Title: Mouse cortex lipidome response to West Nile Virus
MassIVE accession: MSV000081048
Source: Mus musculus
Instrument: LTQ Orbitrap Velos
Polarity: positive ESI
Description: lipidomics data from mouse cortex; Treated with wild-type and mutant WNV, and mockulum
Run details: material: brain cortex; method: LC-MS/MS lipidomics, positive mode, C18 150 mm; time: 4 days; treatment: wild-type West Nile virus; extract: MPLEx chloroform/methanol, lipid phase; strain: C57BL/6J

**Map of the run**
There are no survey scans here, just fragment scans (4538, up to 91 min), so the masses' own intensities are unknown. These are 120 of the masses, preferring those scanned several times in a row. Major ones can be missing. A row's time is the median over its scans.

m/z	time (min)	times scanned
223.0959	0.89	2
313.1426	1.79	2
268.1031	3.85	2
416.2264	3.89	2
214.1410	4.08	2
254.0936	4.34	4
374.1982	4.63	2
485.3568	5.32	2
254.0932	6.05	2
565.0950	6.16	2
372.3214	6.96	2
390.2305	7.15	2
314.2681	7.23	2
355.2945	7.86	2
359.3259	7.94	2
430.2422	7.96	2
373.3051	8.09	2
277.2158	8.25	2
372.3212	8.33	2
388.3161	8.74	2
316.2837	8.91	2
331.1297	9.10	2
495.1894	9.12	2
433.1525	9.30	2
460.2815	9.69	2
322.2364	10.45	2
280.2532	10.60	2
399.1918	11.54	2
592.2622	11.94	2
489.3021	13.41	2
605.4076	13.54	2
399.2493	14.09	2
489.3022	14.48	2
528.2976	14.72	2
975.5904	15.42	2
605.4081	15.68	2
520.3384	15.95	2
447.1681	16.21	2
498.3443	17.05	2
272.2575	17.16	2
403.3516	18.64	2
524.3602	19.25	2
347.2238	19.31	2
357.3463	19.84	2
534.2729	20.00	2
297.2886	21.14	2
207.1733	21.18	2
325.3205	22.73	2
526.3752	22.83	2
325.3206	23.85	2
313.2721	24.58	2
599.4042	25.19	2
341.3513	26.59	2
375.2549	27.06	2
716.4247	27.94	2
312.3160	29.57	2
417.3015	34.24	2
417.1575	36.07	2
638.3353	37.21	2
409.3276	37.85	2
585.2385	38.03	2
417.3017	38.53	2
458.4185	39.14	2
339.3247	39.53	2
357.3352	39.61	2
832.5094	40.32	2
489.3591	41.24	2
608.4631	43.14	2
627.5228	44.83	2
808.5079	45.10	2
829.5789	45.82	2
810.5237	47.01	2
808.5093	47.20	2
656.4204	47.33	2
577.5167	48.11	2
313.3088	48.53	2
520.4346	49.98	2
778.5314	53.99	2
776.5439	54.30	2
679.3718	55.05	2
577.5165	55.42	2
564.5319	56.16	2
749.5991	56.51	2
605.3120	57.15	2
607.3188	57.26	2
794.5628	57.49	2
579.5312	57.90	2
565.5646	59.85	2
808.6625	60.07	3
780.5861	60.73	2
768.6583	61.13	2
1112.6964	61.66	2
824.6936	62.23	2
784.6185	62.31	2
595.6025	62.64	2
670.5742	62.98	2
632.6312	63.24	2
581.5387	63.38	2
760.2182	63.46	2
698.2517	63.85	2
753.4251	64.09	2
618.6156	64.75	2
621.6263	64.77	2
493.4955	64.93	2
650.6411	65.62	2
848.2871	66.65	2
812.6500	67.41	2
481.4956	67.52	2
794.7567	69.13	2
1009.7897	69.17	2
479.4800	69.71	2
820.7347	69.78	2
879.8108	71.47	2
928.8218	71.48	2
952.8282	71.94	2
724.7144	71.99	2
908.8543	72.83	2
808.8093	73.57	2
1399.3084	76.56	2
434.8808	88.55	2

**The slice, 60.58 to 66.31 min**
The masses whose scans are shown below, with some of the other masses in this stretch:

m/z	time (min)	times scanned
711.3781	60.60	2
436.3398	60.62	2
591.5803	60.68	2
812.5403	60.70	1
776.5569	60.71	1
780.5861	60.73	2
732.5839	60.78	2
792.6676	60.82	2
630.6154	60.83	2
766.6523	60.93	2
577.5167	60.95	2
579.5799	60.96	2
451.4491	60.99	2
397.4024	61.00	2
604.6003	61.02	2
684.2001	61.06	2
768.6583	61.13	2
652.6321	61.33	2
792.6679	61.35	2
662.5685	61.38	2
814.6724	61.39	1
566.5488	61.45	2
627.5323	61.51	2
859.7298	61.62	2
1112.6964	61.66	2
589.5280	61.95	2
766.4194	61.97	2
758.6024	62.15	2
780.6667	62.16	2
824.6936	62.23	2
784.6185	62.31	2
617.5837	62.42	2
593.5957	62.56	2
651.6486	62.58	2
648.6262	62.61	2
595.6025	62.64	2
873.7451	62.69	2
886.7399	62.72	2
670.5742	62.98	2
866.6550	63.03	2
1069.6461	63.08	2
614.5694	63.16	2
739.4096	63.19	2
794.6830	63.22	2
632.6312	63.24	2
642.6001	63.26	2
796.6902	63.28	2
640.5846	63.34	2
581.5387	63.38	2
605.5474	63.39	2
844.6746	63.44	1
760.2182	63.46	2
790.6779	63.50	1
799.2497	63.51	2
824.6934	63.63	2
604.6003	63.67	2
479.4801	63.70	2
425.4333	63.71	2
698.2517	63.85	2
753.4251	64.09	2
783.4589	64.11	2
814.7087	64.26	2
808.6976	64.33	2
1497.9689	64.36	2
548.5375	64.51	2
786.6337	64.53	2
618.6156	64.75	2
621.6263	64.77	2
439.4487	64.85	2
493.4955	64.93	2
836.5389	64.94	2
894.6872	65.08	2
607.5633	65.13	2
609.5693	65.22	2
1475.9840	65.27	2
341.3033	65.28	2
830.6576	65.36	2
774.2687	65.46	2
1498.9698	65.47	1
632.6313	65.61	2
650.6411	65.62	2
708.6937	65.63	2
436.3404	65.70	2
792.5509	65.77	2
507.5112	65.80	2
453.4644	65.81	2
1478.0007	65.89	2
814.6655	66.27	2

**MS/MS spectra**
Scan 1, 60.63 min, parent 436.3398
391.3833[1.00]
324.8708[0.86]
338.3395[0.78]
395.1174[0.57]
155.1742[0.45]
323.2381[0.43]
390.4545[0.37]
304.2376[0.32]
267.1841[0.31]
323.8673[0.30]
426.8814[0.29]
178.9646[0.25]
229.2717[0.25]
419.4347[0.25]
Tentative composition C26H46NO4+.

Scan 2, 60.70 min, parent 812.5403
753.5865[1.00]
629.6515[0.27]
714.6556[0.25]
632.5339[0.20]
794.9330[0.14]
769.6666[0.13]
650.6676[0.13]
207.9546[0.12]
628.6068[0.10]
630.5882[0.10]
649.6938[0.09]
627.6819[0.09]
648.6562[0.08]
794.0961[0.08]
Tentative composition C44H79NO10P+.

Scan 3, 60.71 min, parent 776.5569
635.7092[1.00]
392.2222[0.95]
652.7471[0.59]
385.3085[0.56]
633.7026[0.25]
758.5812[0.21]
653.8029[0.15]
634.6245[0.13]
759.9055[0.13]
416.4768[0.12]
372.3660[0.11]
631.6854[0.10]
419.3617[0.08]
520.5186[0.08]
The ion is C45H79NO7P+. A better scan would help confirm this.

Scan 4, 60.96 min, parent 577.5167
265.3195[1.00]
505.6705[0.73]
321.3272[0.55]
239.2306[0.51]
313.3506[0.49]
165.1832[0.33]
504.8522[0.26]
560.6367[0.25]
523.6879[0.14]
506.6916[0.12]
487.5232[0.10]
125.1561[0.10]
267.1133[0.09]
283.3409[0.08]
Tentative composition C37H69O4+.

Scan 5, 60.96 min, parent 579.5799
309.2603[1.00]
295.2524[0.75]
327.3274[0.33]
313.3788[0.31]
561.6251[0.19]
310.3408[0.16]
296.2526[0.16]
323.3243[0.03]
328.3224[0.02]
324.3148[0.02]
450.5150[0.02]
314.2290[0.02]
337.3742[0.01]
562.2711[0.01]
The ion is C37H75N2O2+. A better scan would help confirm this.

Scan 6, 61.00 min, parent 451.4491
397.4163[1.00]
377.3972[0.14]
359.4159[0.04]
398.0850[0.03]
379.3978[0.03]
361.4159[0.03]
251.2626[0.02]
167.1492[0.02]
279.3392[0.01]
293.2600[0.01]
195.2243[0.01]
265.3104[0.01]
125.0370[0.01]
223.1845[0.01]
Tentative composition C30H59O2+. Another ion of the same compound would help confirm this.

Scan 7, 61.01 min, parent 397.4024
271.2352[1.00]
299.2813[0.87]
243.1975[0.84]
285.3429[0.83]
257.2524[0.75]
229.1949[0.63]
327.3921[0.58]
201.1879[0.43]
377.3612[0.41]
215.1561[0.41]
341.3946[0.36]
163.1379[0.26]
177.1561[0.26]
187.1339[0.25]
Tentative composition C26H53O2+. Some main peaks are unassigned, so the spectrum may be mixed.

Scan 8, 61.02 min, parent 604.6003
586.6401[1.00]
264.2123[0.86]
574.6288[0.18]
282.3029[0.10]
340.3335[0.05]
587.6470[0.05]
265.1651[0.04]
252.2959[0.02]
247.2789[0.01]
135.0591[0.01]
The ion is C40H78NO2+. A better scan would help confirm this. Some main peaks are unassigned, so the spectrum may be mixed.

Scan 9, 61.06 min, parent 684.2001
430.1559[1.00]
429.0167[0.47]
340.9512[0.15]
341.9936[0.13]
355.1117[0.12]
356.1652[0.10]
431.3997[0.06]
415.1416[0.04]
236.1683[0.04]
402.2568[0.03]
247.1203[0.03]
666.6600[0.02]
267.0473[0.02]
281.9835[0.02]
Reads as siloxane background ion. A better scan would help confirm this. (p = 0.93)

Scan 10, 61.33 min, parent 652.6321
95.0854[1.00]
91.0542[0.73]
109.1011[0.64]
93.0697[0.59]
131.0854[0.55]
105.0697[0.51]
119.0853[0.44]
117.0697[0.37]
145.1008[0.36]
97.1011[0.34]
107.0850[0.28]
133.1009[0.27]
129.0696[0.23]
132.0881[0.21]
Low-mass fragments fit 145.1008 C11H13+, 133.1009 C10H13+, 131.0854 C10H11+, 129.0696 C10H9+, 119.0853 C9H11+, 117.0697 C9H9+, 109.1011 C8H13+, 107.0850 C8H11+, 105.0697 C8H9+, 97.1011 C7H13+, 95.0854 C7H11+, 93.0697 C7H9+, 91.0542 C7H7+. Often a marker: 91.0542 (benzyl or tropylium); isomers are possible. No confident formula. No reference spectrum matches.

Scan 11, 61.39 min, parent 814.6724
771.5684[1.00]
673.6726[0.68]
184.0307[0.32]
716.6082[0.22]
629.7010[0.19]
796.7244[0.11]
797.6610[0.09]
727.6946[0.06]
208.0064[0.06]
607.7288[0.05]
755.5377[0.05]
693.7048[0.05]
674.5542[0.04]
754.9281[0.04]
Tentative composition C47H92NO9+. Another ion of the same compound would help confirm this.

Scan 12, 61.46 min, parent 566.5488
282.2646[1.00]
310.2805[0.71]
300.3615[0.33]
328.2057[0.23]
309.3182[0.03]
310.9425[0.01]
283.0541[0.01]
Tentative composition C36H72NO3+. A better scan would help confirm this. Some main peaks are unassigned, so the spectrum may be mixed.

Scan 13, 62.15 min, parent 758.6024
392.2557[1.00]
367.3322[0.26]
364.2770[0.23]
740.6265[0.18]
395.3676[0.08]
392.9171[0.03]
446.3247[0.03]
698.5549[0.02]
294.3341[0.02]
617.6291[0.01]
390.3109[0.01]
Tentatively the lipid PE 38:0 (C43H86NO8P, [M+H-H2O]+). A better scan would help confirm this. (p = 0.64).
Peaks:
  392.2557: C19H39NO5P+
  395.3676: C29H47+

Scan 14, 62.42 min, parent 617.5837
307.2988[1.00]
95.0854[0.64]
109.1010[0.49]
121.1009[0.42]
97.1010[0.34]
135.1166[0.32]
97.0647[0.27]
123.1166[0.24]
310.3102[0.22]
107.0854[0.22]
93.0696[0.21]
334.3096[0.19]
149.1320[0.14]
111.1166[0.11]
C41H77O3+ fits the precursor's mass; [M+H]+ of C41H76O3. Structure not assigned.
Peaks:
  93.0696: C7H9+
  95.0854: C7H11+
  97.0647: C6H9O+
  97.1010: C7H13+
  107.0854: C8H11+
  109.1010: C8H13+
  111.1166: C8H15+
  121.1009: C9H13+
  123.1166: C9H15+
  135.1166: C10H15+
  149.1320: C11H17+
  307.2988: C21H39O+

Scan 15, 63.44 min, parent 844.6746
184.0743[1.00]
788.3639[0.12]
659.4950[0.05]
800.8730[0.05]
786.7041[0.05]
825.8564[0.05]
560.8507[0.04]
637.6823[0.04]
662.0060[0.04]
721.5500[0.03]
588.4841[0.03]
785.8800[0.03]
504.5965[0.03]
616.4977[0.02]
Level 3: PC 40:1 | C48H94NO8P | [M+H]+.

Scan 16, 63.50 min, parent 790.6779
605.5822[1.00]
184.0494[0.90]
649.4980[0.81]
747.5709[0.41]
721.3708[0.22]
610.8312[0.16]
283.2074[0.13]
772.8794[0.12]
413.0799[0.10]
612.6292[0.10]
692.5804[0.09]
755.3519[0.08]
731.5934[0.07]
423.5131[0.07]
Tentatively the lipid SM 39:1;O2 (C44H89N2O6P, [M+NH4]+).

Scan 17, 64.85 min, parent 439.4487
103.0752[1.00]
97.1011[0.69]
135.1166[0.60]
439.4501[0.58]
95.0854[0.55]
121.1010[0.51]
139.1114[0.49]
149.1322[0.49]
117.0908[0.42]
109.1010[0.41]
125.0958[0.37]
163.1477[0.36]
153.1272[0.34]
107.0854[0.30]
Likely formula C29H58O2 ([M+H]+, ion C29H59O2+). (p = 0.95). Likely class: Fatty Acyls.
Peaks:
  95.0854: C7H11+
  97.1011: C7H13+
  103.0752: C5H11O2+
  107.0854: C8H11+
  109.1010: C8H13+
  117.0908: C6H13O2+
  121.1010: C9H13+
  125.0958: C8H13O+
  135.1166: C10H15+
  139.1114: C9H15O+
  149.1322: C11H17+
  153.1272: C10H17O+
  163.1477: C12H19+
  439.4501: C29H59O2+ (precursor)
Possible structures for C29H58O2 [M+H]+ (probability):
  Methyl octacosanoate, CCCCCCCCCCCCCCCCCCCCCCCCCCCC(=O)OC, p=24%
  ethyl heptacosanoate, CCCCCCCCCCCCCCCCCCCCCCCCCCC(=O)OCC, p=4%
  pentyl tetracosanoate, CCCCCCCCCCCCCCCCCCCCCCCC(=O)OCCCCC, p=4%
  other, p=68%

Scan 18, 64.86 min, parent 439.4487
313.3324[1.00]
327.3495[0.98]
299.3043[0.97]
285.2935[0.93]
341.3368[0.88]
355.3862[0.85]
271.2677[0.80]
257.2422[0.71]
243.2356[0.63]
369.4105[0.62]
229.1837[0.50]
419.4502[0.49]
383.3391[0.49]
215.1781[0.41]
The ion is C29H59O2+. A better scan would help confirm this. Some main peaks are unassigned, so the spectrum may be mixed.

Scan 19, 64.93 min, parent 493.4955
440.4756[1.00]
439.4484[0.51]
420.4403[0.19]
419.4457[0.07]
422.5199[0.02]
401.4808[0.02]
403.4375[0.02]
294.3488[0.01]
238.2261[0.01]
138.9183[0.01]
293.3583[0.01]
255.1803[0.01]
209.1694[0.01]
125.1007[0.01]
Tentative composition C33H65O2+. Another ion of the same compound would help confirm this. Some main peaks are unassigned, so the spectrum may be mixed.

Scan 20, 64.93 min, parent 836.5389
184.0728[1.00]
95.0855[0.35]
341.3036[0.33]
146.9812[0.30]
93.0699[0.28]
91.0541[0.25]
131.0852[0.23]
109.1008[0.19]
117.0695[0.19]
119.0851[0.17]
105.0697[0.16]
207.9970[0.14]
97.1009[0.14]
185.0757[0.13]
Probably PS 40:6, C46H78NO10P, as [M+H]+. (p = 0.83).
Peaks:
  91.0541: C7H7+
  93.0699: C7H9+
  95.0855: C7H11+
  97.1009: C7H13+
  105.0697: C8H9+
  109.1008: C8H13+
  117.0695: C9H9+
  119.0851: C9H11+
  131.0852: C10H11+
  184.0728: C5H15NO4P+
  341.3036: C21H41O3+

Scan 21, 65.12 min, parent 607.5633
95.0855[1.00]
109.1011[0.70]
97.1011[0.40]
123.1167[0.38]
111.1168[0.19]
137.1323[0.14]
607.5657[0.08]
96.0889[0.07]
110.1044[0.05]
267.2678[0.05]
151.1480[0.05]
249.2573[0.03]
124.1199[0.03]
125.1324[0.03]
The ion is C39H75O4+. (p = 1.00).
Peaks:
  95.0855: C7H11+
  97.1011: C7H13+
  109.1011: C8H13+
  111.1168: C8H15+
  123.1167: C9H15+
  137.1323: C10H17+
  151.1480: C11H19+
  267.2678: C18H35O+
  607.5657: C39H75O4+ (precursor)

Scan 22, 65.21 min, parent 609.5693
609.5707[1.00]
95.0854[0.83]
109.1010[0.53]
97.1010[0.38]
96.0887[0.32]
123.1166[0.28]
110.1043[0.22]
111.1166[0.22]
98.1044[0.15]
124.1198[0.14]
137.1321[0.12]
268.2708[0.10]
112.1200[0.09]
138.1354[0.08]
Tentative composition C39H75O4+. The selected precursor is its M+2 isotope peak. (p = 0.68)

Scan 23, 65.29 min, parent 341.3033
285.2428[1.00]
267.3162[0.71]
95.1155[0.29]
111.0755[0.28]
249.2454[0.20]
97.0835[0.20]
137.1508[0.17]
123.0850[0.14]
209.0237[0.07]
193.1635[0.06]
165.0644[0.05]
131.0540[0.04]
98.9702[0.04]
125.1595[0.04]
Tentative composition C21H41O3+.

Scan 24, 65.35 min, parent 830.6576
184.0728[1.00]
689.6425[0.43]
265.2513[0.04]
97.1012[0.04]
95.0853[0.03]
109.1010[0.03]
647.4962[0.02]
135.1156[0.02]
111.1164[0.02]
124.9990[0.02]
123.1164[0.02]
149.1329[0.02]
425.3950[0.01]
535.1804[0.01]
The ion is C47H93NO8P+. (p = 0.97). Likely class: Glycerophospholipids.
Peaks:
  184.0728: C5H15NO4P+
  689.6425: C45H85O4+

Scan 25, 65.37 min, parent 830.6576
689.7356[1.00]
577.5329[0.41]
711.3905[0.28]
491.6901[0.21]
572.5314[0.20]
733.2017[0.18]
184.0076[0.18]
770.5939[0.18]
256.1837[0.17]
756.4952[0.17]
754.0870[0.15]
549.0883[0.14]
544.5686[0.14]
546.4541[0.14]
The ion is C47H93NO8P+. A better scan would help confirm this.

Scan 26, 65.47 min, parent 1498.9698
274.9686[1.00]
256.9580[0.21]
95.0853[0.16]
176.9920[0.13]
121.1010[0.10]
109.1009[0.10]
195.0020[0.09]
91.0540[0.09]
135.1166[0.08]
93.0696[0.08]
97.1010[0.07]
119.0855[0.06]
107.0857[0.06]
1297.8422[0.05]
Low-mass fragments fit 135.1166 C10H15+, 121.1010 C9H13+, 119.0855 C9H11+, 109.1009 C8H13+, 107.0857 C8H11+, 97.1010 C7H13+, 95.0853 C7H11+, 93.0696 C7H9+, 91.0540 C7H7+. No confident formula. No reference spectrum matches.

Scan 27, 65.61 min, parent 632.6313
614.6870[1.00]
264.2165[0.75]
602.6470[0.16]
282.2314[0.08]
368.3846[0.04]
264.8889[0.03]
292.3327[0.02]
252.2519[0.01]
Tentative composition C42H82NO2+. A better scan would help confirm this. Some main peaks are unassigned, so the spectrum may be mixed.

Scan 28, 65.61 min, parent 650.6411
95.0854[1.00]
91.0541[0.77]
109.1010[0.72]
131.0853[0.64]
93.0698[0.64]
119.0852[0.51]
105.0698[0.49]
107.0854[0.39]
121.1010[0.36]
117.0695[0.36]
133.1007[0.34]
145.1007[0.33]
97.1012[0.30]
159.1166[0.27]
Tentative composition C42H84NO3+. Another ion of the same compound would help confirm this. (p = 0.55).
Peaks:
  91.0541: C7H7+
  93.0698: C7H9+
  95.0854: C7H11+
  97.1012: C7H13+
  105.0698: C8H9+
  107.0854: C8H11+
  109.1010: C8H13+
  117.0695: C9H9+
  119.0852: C9H11+
  121.1010: C9H13+
  131.0853: C10H11+
  133.1007: C10H13+
  145.1007: C11H13+
  159.1166: C12H15+

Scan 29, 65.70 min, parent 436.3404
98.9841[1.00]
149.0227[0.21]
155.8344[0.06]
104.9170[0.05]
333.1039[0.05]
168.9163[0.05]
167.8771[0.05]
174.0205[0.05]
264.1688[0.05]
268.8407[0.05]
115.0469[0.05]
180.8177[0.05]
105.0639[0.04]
Tentative composition C26H46NO4+. A better scan would help confirm this. Some main peaks are unassigned, so the spectrum may be mixed.

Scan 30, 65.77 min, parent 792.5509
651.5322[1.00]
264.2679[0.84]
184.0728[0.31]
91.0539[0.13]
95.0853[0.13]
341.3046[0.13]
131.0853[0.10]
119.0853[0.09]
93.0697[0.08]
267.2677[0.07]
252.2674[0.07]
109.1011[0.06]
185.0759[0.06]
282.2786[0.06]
The ion is C45H79NO8P+. (p = 1.00).
Peaks:
  91.0539: C7H7+
  93.0697: C7H9+
  95.0853: C7H11+
  109.1011: C8H13+
  119.0853: C9H11+
  131.0853: C10H11+
  184.0728: C5H15NO4P+
  252.2674: C17H34N+
  264.2679: C18H34N+
  267.2677: C18H35O+
  282.2786: C18H36NO+
  341.3046: C21H41O3+

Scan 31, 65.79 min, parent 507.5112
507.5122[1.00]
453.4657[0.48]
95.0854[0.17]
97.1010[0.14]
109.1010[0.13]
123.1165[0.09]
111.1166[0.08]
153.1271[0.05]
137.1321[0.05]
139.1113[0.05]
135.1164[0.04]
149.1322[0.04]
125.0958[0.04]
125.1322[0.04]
Tentative composition C34H67O2+. (p = 0.52).
Peaks:
  95.0854: C7H11+
  97.1010: C7H13+
  109.1010: C8H13+
  111.1166: C8H15+
  123.1165: C9H15+
  125.0958: C8H13O+
  125.1322: C9H17+
  135.1164: C10H15+
  137.1321: C10H17+
  139.1113: C9H15O+
  149.1322: C11H17+
  153.1271: C10H17O+
  453.4657: C30H61O2+ (C4H6 lost)
  507.5122: C34H67O2+ (precursor)

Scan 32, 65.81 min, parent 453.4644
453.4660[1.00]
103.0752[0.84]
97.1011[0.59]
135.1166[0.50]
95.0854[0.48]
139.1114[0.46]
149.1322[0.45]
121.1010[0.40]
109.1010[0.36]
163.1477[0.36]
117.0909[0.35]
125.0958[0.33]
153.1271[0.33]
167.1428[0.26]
Tentatively methyl nonacosanoate, CCCCCCCCCCCCCCCCCCCCCCCCCCCCC(=O)OC or a related isomer (C30H60O2, [M+H]+). (p = 0.51). Likely class: Fatty Acyls.
Peaks:
  95.0854: C7H11+
  97.1011: C7H13+
  103.0752: C5H11O2+
  109.1010: C8H13+
  117.0909: C6H13O2+
  121.1010: C9H13+
  125.0958: C8H13O+
  135.1166: C10H15+
  139.1114: C9H15O+
  149.1322: C11H17+
  153.1271: C10H17O+
  163.1477: C12H19+
  167.1428: C11H19O+
  453.4660: C30H61O2+ (precursor)
Possible structures for C30H60O2 [M+H]+ (probability):
  methyl nonacosanoate, CCCCCCCCCCCCCCCCCCCCCCCCCCCCC(=O)OC, p=37%
  ethyl octacosanoate, CCCCCCCCCCCCCCCCCCCCCCCCCCCC(=O)OCC, p=6%
  Octyl docosanoate, CCCCCCCCCCCCCCCCCCCCCC(=O)OCCCCCCCC, p=4%
  other, p=53%

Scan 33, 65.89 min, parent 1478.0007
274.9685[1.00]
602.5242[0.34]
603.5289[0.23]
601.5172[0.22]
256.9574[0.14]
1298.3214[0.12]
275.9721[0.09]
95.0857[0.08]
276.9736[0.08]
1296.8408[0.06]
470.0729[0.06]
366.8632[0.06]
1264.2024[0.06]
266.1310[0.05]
Tentative composition C81H146NaO17P2+. The selected precursor is its M+2 isotope peak. (p = 0.52)

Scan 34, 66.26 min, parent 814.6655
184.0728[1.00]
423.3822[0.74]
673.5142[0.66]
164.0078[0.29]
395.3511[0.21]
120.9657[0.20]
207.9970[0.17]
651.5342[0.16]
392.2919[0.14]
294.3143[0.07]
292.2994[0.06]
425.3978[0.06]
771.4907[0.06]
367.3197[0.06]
The ion is best explained as C47H93NO7P+.
Peaks:
  184.0728: C5H15NO4P+
  292.2994: C20H38N+
  294.3143: C20H40N+
  367.3197: C23H43O3+
  392.2919: C20H43NO4P+
  395.3511: C25H47O3+
  423.3822: C27H51O3+
  425.3978: C27H53O3+
  673.5142: C38H74O7P+

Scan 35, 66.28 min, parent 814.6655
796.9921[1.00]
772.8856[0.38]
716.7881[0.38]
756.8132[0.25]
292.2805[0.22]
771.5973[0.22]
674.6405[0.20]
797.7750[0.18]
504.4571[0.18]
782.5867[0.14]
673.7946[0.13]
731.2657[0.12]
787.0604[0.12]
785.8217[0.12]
The ion is C47H93NO7P+. A better scan would help confirm this.

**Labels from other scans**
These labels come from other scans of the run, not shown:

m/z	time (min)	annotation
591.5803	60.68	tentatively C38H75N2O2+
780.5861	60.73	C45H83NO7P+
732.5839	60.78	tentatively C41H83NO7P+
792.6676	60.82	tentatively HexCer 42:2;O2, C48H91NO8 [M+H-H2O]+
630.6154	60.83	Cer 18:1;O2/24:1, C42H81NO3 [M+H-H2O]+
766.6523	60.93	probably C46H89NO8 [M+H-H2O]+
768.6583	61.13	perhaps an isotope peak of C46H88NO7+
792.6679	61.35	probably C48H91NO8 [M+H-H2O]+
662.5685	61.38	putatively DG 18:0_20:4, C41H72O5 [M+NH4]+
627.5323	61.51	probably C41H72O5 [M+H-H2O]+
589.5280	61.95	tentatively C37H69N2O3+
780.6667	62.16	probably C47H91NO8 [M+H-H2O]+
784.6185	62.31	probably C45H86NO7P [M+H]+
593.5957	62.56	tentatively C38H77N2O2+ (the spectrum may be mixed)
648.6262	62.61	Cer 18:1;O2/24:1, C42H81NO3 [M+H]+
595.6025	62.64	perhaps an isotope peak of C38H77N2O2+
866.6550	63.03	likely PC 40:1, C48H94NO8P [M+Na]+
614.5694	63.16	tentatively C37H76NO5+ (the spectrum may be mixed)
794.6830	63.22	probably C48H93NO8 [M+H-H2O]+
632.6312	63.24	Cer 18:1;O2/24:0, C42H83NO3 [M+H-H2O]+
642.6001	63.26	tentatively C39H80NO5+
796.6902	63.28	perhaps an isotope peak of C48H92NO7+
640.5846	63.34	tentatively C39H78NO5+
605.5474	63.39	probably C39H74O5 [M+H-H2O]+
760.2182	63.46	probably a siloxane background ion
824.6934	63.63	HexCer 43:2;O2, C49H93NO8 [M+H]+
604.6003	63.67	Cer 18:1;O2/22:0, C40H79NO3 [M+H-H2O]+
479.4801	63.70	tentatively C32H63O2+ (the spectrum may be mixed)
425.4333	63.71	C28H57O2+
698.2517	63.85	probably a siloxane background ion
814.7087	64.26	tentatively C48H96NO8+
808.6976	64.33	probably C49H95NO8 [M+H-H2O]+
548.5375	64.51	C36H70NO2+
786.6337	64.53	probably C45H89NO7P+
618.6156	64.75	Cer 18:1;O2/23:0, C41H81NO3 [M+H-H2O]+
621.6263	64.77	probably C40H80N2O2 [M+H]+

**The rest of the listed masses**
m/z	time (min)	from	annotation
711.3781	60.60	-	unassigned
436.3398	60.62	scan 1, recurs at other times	tentatively C26H46NO4+ (perhaps background, or a peak's tail)
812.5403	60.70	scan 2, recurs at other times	tentatively C44H79NO10P+ (perhaps background, or a peak's tail)
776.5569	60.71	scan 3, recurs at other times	probably C45H79NO7P+ (perhaps background, or a peak's tail)
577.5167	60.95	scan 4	tentatively C37H69O4+
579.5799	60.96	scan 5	probably C37H75N2O2+
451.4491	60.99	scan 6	tentatively C30H59O2+
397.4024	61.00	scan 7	tentatively C26H53O2+ (the spectrum may be mixed)
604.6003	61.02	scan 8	probably C40H78NO2+ (the spectrum may be mixed)
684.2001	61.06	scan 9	probably a siloxane background ion
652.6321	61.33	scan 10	unassigned
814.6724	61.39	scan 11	tentatively C47H92NO9+
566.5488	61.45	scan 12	tentatively C36H72NO3+ (the spectrum may be mixed)
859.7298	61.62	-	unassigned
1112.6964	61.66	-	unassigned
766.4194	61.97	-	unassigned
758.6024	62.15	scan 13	tentatively PE 38:0, C43H86NO8P [M+H-H2O]+
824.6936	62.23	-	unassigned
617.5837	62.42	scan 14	probably C41H76O3 [M+H]+
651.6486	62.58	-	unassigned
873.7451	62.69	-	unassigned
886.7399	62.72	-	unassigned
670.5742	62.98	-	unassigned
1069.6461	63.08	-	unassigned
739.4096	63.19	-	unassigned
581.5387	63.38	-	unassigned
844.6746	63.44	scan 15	PC 40:1, C48H94NO8P [M+H]+
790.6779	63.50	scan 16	tentatively SM 39:1;O2, C44H89N2O6P [M+NH4]+
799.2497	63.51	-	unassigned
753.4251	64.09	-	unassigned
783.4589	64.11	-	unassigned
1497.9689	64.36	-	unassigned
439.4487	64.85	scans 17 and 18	probably C29H58O2 [M+H]+
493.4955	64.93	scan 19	tentatively C33H65O2+ (the spectrum may be mixed)
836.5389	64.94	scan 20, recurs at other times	likely PS 40:6, C46H78NO10P [M+H]+ (perhaps background, or a peak's tail)
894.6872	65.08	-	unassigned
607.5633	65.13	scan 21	C39H75O4+
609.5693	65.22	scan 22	perhaps an isotope peak of C39H75O4+
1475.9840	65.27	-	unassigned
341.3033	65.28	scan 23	tentatively C21H41O3+
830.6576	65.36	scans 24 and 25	C47H93NO8P+
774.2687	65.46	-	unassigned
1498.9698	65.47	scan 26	unassigned
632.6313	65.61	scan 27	tentatively C42H82NO2+ (the spectrum may be mixed)
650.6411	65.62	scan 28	tentatively C42H84NO3+
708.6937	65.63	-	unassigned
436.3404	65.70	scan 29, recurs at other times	tentatively C26H46NO4+ (the spectrum may be mixed) (perhaps background, or a peak's tail)
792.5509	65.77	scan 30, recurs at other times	C45H79NO8P+ (perhaps background, or a peak's tail)
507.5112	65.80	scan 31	tentatively C34H67O2+
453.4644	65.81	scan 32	tentatively methyl nonacosanoate or an isomer, C30H60O2 [M+H]+
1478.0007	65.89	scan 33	perhaps an isotope peak of C81H146NaO17P2+
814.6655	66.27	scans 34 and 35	C47H93NO7P+